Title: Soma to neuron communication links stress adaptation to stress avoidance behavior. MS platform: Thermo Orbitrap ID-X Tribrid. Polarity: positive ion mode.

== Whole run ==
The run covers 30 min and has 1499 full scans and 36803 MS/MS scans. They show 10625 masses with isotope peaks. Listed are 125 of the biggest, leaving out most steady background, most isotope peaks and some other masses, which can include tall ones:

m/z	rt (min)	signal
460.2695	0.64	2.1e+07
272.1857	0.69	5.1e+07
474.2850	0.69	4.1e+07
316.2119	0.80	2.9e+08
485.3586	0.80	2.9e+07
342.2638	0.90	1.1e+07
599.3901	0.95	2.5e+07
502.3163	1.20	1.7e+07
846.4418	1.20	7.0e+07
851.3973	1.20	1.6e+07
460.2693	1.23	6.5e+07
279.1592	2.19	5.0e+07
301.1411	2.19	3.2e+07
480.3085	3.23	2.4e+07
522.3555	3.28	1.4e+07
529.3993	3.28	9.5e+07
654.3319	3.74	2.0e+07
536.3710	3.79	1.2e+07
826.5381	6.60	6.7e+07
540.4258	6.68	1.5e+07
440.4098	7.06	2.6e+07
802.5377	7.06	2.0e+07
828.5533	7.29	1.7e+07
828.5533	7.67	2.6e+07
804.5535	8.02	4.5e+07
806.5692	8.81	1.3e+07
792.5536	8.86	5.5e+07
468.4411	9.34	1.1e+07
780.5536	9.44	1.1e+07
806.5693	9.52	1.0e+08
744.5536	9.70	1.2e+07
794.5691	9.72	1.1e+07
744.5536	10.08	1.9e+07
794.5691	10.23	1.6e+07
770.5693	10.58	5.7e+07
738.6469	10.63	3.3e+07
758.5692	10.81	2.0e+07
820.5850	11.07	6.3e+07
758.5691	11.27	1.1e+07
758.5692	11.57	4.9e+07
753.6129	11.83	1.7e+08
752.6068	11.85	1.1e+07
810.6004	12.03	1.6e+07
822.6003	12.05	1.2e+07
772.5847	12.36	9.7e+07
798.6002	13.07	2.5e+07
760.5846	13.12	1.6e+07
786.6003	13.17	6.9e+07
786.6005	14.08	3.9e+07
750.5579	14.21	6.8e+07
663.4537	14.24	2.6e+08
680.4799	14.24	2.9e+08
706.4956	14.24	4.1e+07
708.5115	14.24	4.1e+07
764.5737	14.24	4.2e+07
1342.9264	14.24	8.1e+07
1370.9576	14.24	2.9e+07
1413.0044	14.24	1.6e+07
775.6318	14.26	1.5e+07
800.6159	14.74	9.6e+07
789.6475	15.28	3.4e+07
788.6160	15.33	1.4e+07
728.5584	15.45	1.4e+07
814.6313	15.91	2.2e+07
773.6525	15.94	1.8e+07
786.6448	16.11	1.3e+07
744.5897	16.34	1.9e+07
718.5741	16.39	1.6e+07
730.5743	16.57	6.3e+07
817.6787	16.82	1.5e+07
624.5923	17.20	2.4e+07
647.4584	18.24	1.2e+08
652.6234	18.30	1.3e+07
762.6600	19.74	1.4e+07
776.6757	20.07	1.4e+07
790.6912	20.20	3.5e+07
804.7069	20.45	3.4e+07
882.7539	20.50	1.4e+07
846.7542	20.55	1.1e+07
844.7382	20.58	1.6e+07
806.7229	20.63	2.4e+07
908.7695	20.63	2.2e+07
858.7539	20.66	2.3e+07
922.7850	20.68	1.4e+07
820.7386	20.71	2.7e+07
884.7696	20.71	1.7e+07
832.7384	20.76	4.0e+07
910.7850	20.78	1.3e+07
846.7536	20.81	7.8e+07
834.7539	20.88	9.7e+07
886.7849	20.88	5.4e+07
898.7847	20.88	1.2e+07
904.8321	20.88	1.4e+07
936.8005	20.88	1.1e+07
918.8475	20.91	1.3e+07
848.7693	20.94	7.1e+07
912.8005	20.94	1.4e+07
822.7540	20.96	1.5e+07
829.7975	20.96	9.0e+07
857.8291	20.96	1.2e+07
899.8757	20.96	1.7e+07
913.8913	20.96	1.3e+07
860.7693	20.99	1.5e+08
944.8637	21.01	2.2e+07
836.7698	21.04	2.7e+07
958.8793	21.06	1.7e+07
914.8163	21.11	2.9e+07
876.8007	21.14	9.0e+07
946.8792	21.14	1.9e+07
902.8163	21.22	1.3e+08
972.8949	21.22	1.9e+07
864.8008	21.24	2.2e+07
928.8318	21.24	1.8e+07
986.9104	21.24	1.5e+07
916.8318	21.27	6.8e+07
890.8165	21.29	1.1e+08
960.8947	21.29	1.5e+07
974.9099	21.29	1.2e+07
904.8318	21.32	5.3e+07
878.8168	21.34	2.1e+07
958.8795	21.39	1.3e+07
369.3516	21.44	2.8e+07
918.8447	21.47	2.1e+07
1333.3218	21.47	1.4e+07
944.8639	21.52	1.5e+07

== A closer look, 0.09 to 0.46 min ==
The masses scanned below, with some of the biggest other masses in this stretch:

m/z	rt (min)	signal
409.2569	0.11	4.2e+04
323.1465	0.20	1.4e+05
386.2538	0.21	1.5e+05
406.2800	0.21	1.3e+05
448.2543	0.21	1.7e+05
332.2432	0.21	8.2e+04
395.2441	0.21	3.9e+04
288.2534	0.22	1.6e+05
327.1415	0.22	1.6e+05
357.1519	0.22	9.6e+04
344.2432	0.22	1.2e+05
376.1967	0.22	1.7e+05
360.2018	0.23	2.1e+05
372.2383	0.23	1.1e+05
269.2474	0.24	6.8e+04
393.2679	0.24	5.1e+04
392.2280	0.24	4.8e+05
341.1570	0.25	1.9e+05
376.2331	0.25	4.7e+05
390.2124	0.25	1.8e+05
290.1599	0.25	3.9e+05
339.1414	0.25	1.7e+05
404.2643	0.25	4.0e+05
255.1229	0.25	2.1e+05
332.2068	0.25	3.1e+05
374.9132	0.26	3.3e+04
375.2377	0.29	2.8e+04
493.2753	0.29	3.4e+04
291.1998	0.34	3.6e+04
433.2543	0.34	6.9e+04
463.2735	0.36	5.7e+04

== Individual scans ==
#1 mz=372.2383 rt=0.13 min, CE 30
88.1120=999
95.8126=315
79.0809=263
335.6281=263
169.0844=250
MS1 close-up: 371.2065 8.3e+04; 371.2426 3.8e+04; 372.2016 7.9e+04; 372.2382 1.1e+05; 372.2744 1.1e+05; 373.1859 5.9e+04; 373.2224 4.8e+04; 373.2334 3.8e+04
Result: Best ion formula, uncertain: C19H34NO6+. This ion alone may not settle the call. The spectrum may be mixed.

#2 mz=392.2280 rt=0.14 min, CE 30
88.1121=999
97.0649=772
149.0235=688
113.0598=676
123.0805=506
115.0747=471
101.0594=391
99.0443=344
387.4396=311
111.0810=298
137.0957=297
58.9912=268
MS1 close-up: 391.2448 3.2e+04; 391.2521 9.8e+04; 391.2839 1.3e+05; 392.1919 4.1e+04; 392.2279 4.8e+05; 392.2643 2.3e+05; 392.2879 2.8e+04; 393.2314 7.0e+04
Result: Best ion formula, uncertain: C18H34NO8+.
Assigned peaks:
- 149.0235 C8H5O3+
- 137.0957 C9H13O+
- 123.0805 C8H11O+
- 115.0747 C6H11O2+
- 113.0598 C6H9O2+
- 111.0810 C7H11O+
- 101.0594 C5H9O2+
- 99.0443 C5H7O2+
- 97.0649 C6H9O+

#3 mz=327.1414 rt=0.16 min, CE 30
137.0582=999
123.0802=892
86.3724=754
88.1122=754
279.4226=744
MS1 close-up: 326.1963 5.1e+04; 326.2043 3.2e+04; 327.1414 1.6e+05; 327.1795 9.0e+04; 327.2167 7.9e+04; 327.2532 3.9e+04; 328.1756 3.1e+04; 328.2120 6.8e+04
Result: Best ion formula, uncertain: C14H24NaO7+. This ion alone may not settle the call. Some main peaks are unassigned, so the spectrum may be mixed. The spectrum may be mixed.

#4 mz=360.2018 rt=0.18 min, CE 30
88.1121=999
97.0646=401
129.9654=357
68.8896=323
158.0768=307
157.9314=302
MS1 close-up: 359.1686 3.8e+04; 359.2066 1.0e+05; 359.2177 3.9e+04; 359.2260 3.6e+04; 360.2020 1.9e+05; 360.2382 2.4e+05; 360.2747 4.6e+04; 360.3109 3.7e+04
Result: Best ion formula, uncertain: C17H30NO7+. A better scan would help confirm this. The spectrum may be mixed.
Assigned peaks:
- 97.0646 C6H9O+
- 88.1121 C5H14N+

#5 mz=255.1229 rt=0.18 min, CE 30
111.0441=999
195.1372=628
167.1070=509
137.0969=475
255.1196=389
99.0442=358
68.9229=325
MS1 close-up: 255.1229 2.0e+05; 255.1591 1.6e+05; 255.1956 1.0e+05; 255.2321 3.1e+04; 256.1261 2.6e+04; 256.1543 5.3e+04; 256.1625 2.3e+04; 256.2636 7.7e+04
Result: Likely formula C13H18O5 ([M+H]+, ion C13H19O5+). A better scan would help confirm this. The spectrum may be mixed.
Assigned peaks:
- 255.1196 C13H19O5+ precursor
- 167.1070 C10H15O2+ (C3H4O3 lost)
- 111.0441 C6H7O2+
- 99.0442 C5H7O2+

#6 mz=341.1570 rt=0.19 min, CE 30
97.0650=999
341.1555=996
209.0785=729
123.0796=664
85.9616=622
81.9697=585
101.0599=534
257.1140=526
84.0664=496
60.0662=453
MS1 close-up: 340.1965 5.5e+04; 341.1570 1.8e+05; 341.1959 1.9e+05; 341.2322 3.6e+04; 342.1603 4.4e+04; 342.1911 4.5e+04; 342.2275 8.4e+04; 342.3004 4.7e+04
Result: Likely formula C15H26O7 ([M+Na]+, ion C15H26NaO7+). A better scan would help confirm this. The spectrum may be mixed.
Assigned peaks:
- 341.1555 C15H26NaO7+ precursor
- 209.0785 C9H14NaO4+
- 123.0796 C8H11O+
- 101.0599 C5H9O2+
- 97.0650 C6H9O+

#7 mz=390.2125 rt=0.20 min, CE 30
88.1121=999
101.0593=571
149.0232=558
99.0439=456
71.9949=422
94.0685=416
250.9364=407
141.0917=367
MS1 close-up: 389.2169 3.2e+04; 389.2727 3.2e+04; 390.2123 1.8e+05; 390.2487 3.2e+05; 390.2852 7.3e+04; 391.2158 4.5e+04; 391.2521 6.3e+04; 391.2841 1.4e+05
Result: Best ion formula, uncertain: C18H32NO8+. A better scan would help confirm this. The spectrum may be mixed.
Assigned peaks:
- 149.0232 C8H5O3+
- 141.0917 C8H13O2+
- 101.0593 C5H9O2+
- 99.0439 C5H7O2+

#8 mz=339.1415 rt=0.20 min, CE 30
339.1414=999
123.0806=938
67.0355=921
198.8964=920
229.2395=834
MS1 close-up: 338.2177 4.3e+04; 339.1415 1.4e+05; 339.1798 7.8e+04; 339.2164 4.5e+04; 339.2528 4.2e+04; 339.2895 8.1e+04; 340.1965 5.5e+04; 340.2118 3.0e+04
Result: Best ion formula, uncertain: C15H24NaO7+. A better scan would help confirm this. Some main peaks are unassigned, so the spectrum may be mixed. The spectrum may be mixed.

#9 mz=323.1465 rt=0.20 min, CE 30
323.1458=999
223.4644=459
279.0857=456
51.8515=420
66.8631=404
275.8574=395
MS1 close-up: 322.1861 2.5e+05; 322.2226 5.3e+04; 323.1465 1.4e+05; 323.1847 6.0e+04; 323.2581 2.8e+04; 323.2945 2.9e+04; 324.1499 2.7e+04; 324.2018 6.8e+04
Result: Composition C15H24NaO6+; not identified further. This ion alone may not settle the call. Some main peaks are unassigned, so the spectrum may be mixed. The spectrum may be mixed.

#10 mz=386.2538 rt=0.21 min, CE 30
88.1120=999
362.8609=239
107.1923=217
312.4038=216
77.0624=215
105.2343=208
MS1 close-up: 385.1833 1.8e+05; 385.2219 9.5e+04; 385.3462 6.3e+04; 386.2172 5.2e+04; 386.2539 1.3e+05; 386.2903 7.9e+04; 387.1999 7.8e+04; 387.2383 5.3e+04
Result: Best ion formula, uncertain: C20H36NO6+. Some main peaks are unassigned, so the spectrum may be mixed. The spectrum may be mixed.

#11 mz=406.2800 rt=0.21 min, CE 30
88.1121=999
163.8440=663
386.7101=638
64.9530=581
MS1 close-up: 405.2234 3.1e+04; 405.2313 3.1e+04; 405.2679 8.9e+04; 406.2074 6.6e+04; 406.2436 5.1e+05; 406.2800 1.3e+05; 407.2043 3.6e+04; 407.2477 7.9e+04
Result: Best ion formula, uncertain: C20H40NO7+. A better scan would help confirm this. Some main peaks are unassigned, so the spectrum may be mixed. The spectrum may be mixed.

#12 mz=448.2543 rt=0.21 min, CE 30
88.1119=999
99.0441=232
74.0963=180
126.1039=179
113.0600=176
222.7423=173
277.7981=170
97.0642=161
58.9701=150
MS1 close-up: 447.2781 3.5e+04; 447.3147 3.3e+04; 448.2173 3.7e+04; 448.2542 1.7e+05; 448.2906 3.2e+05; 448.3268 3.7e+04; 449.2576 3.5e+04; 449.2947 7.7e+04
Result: Best ion formula, uncertain: C21H38NO9+. The spectrum may be mixed.
Assigned peaks:
- 113.0600 C6H9O2+
- 99.0441 C5H7O2+
- 97.0642 C6H9O+
- 88.1119 C5H14N+
- 74.0963 C4H12N+

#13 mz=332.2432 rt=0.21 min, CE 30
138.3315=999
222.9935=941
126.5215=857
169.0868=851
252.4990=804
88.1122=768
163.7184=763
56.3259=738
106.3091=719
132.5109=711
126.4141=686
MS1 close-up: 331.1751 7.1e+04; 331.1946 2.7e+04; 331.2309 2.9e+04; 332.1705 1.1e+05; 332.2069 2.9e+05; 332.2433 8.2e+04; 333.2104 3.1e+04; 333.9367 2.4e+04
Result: Composition C17H34NO5+; not identified further. A better scan would help confirm this. Some main peaks are unassigned, so the spectrum may be mixed. The spectrum may be mixed.

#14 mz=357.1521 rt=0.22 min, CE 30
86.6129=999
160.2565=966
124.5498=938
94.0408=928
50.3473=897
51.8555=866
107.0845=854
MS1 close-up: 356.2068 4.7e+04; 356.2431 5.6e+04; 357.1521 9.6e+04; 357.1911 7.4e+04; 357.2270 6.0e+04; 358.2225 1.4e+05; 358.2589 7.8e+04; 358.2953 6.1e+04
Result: Best ion formula, uncertain: C15H26NaO8+. This ion alone may not settle the call. Some main peaks are unassigned, so the spectrum may be mixed. The spectrum may be mixed.

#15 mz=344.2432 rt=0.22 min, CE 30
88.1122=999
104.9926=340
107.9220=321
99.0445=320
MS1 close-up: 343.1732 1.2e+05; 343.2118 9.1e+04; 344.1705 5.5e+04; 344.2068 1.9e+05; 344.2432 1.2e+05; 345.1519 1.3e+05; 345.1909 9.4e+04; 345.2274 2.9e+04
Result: Best ion formula, uncertain: C18H34NO5+. The spectrum may be mixed.
Assigned peaks:
- 99.0445 C5H7O2+
- 88.1122 C5H14N+

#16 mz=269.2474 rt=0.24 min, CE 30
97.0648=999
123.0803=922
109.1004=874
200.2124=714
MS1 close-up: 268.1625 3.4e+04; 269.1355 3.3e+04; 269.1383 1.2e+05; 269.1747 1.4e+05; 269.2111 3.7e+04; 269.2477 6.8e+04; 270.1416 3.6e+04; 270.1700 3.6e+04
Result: Composition C17H33O2+; not identified further.
Assigned peaks:
- 123.0803 C8H11O+
- 109.1004 C8H13+
- 97.0648 C6H9O+

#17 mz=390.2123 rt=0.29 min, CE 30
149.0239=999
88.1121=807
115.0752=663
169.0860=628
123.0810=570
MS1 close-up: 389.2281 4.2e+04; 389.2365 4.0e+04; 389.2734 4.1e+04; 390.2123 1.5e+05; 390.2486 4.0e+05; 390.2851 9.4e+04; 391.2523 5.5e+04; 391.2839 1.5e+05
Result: Best ion formula, uncertain: C18H32NO8+. A better scan would help confirm this. The spectrum may be mixed.
Assigned peaks:
- 169.0860 C9H13O3+
- 149.0239 C8H5O3+
- 123.0810 C8H11O+
- 115.0752 C6H11O2+
- 88.1121 C5H14N+

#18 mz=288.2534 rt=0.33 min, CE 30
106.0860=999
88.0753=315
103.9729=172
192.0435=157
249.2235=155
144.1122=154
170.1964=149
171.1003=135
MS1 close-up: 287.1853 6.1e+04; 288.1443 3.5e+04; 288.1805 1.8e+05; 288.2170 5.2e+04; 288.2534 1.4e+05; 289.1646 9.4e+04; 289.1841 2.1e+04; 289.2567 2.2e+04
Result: [M+H]+ of C16H33NO3; a weak lead is Lauryl diethanolamide, CCCCCCCCCCCC(=O)N(CCO)CCO or something close to it. The spectrum may be mixed.
Chance of each structure for C16H33NO3 [M+H]+:
- Lauryl diethanolamide, CCCCCCCCCCCC(=O)N(CCO)CCO, p=47%
- other, p=53%
Assigned peaks:
- 106.0860 C4H12NO2+
- 88.0753 C4H10NO+

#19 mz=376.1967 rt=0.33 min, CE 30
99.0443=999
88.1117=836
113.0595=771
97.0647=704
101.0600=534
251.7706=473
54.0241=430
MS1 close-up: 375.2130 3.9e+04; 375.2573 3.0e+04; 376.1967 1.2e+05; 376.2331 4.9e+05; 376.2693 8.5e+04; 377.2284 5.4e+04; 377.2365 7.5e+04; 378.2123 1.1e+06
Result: Best ion formula, uncertain: C17H30NO8+. The spectrum may be mixed.
Assigned peaks:
- 113.0595 C6H9O2+
- 101.0600 C5H9O2+
- 99.0443 C5H7O2+
- 97.0647 C6H9O+

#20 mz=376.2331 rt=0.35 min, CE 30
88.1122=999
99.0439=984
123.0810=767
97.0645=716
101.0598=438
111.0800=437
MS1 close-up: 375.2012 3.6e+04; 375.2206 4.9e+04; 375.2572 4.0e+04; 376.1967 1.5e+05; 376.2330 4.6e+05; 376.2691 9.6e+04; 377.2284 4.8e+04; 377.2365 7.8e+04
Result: Best ion formula, uncertain: C18H34NO7+.
Assigned peaks:
- 123.0810 C8H11O+
- 111.0800 C7H11O+
- 101.0598 C5H9O2+
- 99.0439 C5H7O2+
- 97.0645 C6H9O+
- 88.1122 C5H14N+

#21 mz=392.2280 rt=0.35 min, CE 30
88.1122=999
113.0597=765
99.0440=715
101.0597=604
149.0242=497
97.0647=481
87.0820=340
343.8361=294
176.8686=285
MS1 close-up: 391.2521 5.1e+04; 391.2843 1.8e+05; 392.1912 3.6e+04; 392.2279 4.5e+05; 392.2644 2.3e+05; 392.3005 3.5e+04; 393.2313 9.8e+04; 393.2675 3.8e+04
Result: Composition C18H34NO8+; not identified further. A better scan would help confirm this.
Assigned peaks:
- 113.0597 C6H9O2+
- 101.0597 C5H9O2+
- 99.0440 C5H7O2+
- 97.0647 C6H9O+

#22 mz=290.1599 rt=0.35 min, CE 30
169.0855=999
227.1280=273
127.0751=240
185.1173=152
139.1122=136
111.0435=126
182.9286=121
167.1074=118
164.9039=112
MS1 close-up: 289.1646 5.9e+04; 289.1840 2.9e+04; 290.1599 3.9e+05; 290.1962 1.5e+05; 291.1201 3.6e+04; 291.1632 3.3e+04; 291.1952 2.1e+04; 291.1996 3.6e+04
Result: Likely formula C13H20O6 ([M+NH4]+, ion C13H24NO6+).
Chance of each structure for C13H20O6 [M+NH4]+:
- 6,8-dioxotridecanedioic acid, O=C(O)CCCCC(=O)CC(=O)CCCCC(=O)O, p=5%
- CCC1CC(=O)OC(C)CC(=O)OC(C)CC(=O)O1, p=3%
- CC(C)(CC(=O)CC(=O)CC(C)(C)C(=O)O)C(=O)O (in silico), p=3%
- other, p=89%
Assigned peaks:
- 227.1280 C12H19O4+ (CH5NO2 lost)
- 185.1173 C10H17O3+
- 169.0855 C9H13O3+
- 167.1074 C10H15O2+
- 139.1122 C9H15O+
- 127.0751 C7H11O2+
- 111.0435 C6H7O2+

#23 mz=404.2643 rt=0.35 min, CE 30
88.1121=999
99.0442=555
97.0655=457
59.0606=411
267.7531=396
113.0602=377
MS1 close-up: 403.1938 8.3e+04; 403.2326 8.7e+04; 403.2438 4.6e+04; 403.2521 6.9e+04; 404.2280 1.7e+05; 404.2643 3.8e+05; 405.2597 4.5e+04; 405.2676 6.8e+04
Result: Best ion formula, uncertain: C20H38NO7+. A better scan would help confirm this.
Assigned peaks:
- 113.0602 C6H9O2+
- 99.0442 C5H7O2+
- 97.0655 C6H9O+
- 88.1121 C5H14N+

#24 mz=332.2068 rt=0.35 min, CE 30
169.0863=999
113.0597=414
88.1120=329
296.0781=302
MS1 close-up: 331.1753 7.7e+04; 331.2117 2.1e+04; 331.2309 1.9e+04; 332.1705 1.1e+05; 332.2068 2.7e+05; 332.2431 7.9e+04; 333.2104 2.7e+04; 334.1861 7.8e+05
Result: Best ion formula, uncertain: C16H30NO6+. A better scan would help confirm this.
Assigned peaks:
- 169.0863 C9H13O3+
- 113.0597 C6H9O2+
- 88.1120 C5H14N+

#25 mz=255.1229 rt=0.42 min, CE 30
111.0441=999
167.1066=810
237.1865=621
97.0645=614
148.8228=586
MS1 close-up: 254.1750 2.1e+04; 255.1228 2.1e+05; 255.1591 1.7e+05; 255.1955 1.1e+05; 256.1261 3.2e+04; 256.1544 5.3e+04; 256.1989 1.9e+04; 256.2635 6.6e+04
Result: Composition C13H19O5+; not identified further. This ion alone may not settle the call.
Assigned peaks:
- 167.1066 C10H15O2+ (C3H4O3 lost)
- 111.0441 C6H7O2+
- 97.0645 C6H9O+

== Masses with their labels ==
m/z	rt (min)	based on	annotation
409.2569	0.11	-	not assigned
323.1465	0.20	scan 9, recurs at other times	probably C15H24NaO6+ (the spectrum may be mixed) (perhaps background, or a peak's tail)
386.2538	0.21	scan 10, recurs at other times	tentatively C20H36NO6+ (the spectrum may be mixed) (perhaps background, or a peak's tail)
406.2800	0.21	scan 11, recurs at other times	tentatively C20H40NO7+ (the spectrum may be mixed) (perhaps background, or a peak's tail)
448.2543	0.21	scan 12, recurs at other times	tentatively C21H38NO9+ (the spectrum may be mixed) (perhaps background, or a peak's tail)
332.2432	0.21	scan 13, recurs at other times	probably C17H34NO5+ (the spectrum may be mixed) (perhaps background, or a peak's tail)
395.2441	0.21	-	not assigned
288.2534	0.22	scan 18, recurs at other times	tentatively Lauryl diethanolamide or an isomer, C16H33NO3 [M+H]+ (the spectrum may be mixed), usually a lab contaminant (perhaps background, or a peak's tail)
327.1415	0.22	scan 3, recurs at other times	tentatively C14H24NaO7+ (the spectrum may be mixed) (perhaps background, or a peak's tail)
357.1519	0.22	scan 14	tentatively C15H26NaO8+ (the spectrum may be mixed)
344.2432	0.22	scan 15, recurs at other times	tentatively C18H34NO5+ (the spectrum may be mixed) (perhaps background, or a peak's tail)
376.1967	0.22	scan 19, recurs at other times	tentatively C17H30NO8+ (the spectrum may be mixed) (perhaps background, or a peak's tail)
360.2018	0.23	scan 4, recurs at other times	tentatively C17H30NO7+ (the spectrum may be mixed) (perhaps background, or a peak's tail)
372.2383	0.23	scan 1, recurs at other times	tentatively C19H34NO6+ (the spectrum may be mixed) (perhaps background, or a peak's tail)
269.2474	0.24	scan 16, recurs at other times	C17H33O2+ (perhaps background, or a peak's tail)
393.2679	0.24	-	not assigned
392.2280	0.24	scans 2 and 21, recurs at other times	tentatively C18H34NO8+ (perhaps background, or a peak's tail)
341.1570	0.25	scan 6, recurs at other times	probably C15H26O7 [M+Na]+ (the spectrum may be mixed) (perhaps background, or a peak's tail)
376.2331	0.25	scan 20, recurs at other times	tentatively C18H34NO7+ (perhaps background, or a peak's tail)
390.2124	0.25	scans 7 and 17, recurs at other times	tentatively C18H32NO8+ (the spectrum may be mixed) (perhaps background, or a peak's tail)
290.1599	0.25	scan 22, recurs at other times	probably C13H20O6 [M+NH4]+ (perhaps background, or a peak's tail)
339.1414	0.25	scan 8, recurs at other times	tentatively C15H24NaO7+ (the spectrum may be mixed) (perhaps background, or a peak's tail)
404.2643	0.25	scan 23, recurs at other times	tentatively C20H38NO7+ (perhaps background, or a peak's tail)
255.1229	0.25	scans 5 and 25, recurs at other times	probably C13H18O5 [M+H]+ (the spectrum may be mixed) (perhaps background, or a peak's tail)
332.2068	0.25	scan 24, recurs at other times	tentatively C16H30NO6+ (perhaps background, or a peak's tail)
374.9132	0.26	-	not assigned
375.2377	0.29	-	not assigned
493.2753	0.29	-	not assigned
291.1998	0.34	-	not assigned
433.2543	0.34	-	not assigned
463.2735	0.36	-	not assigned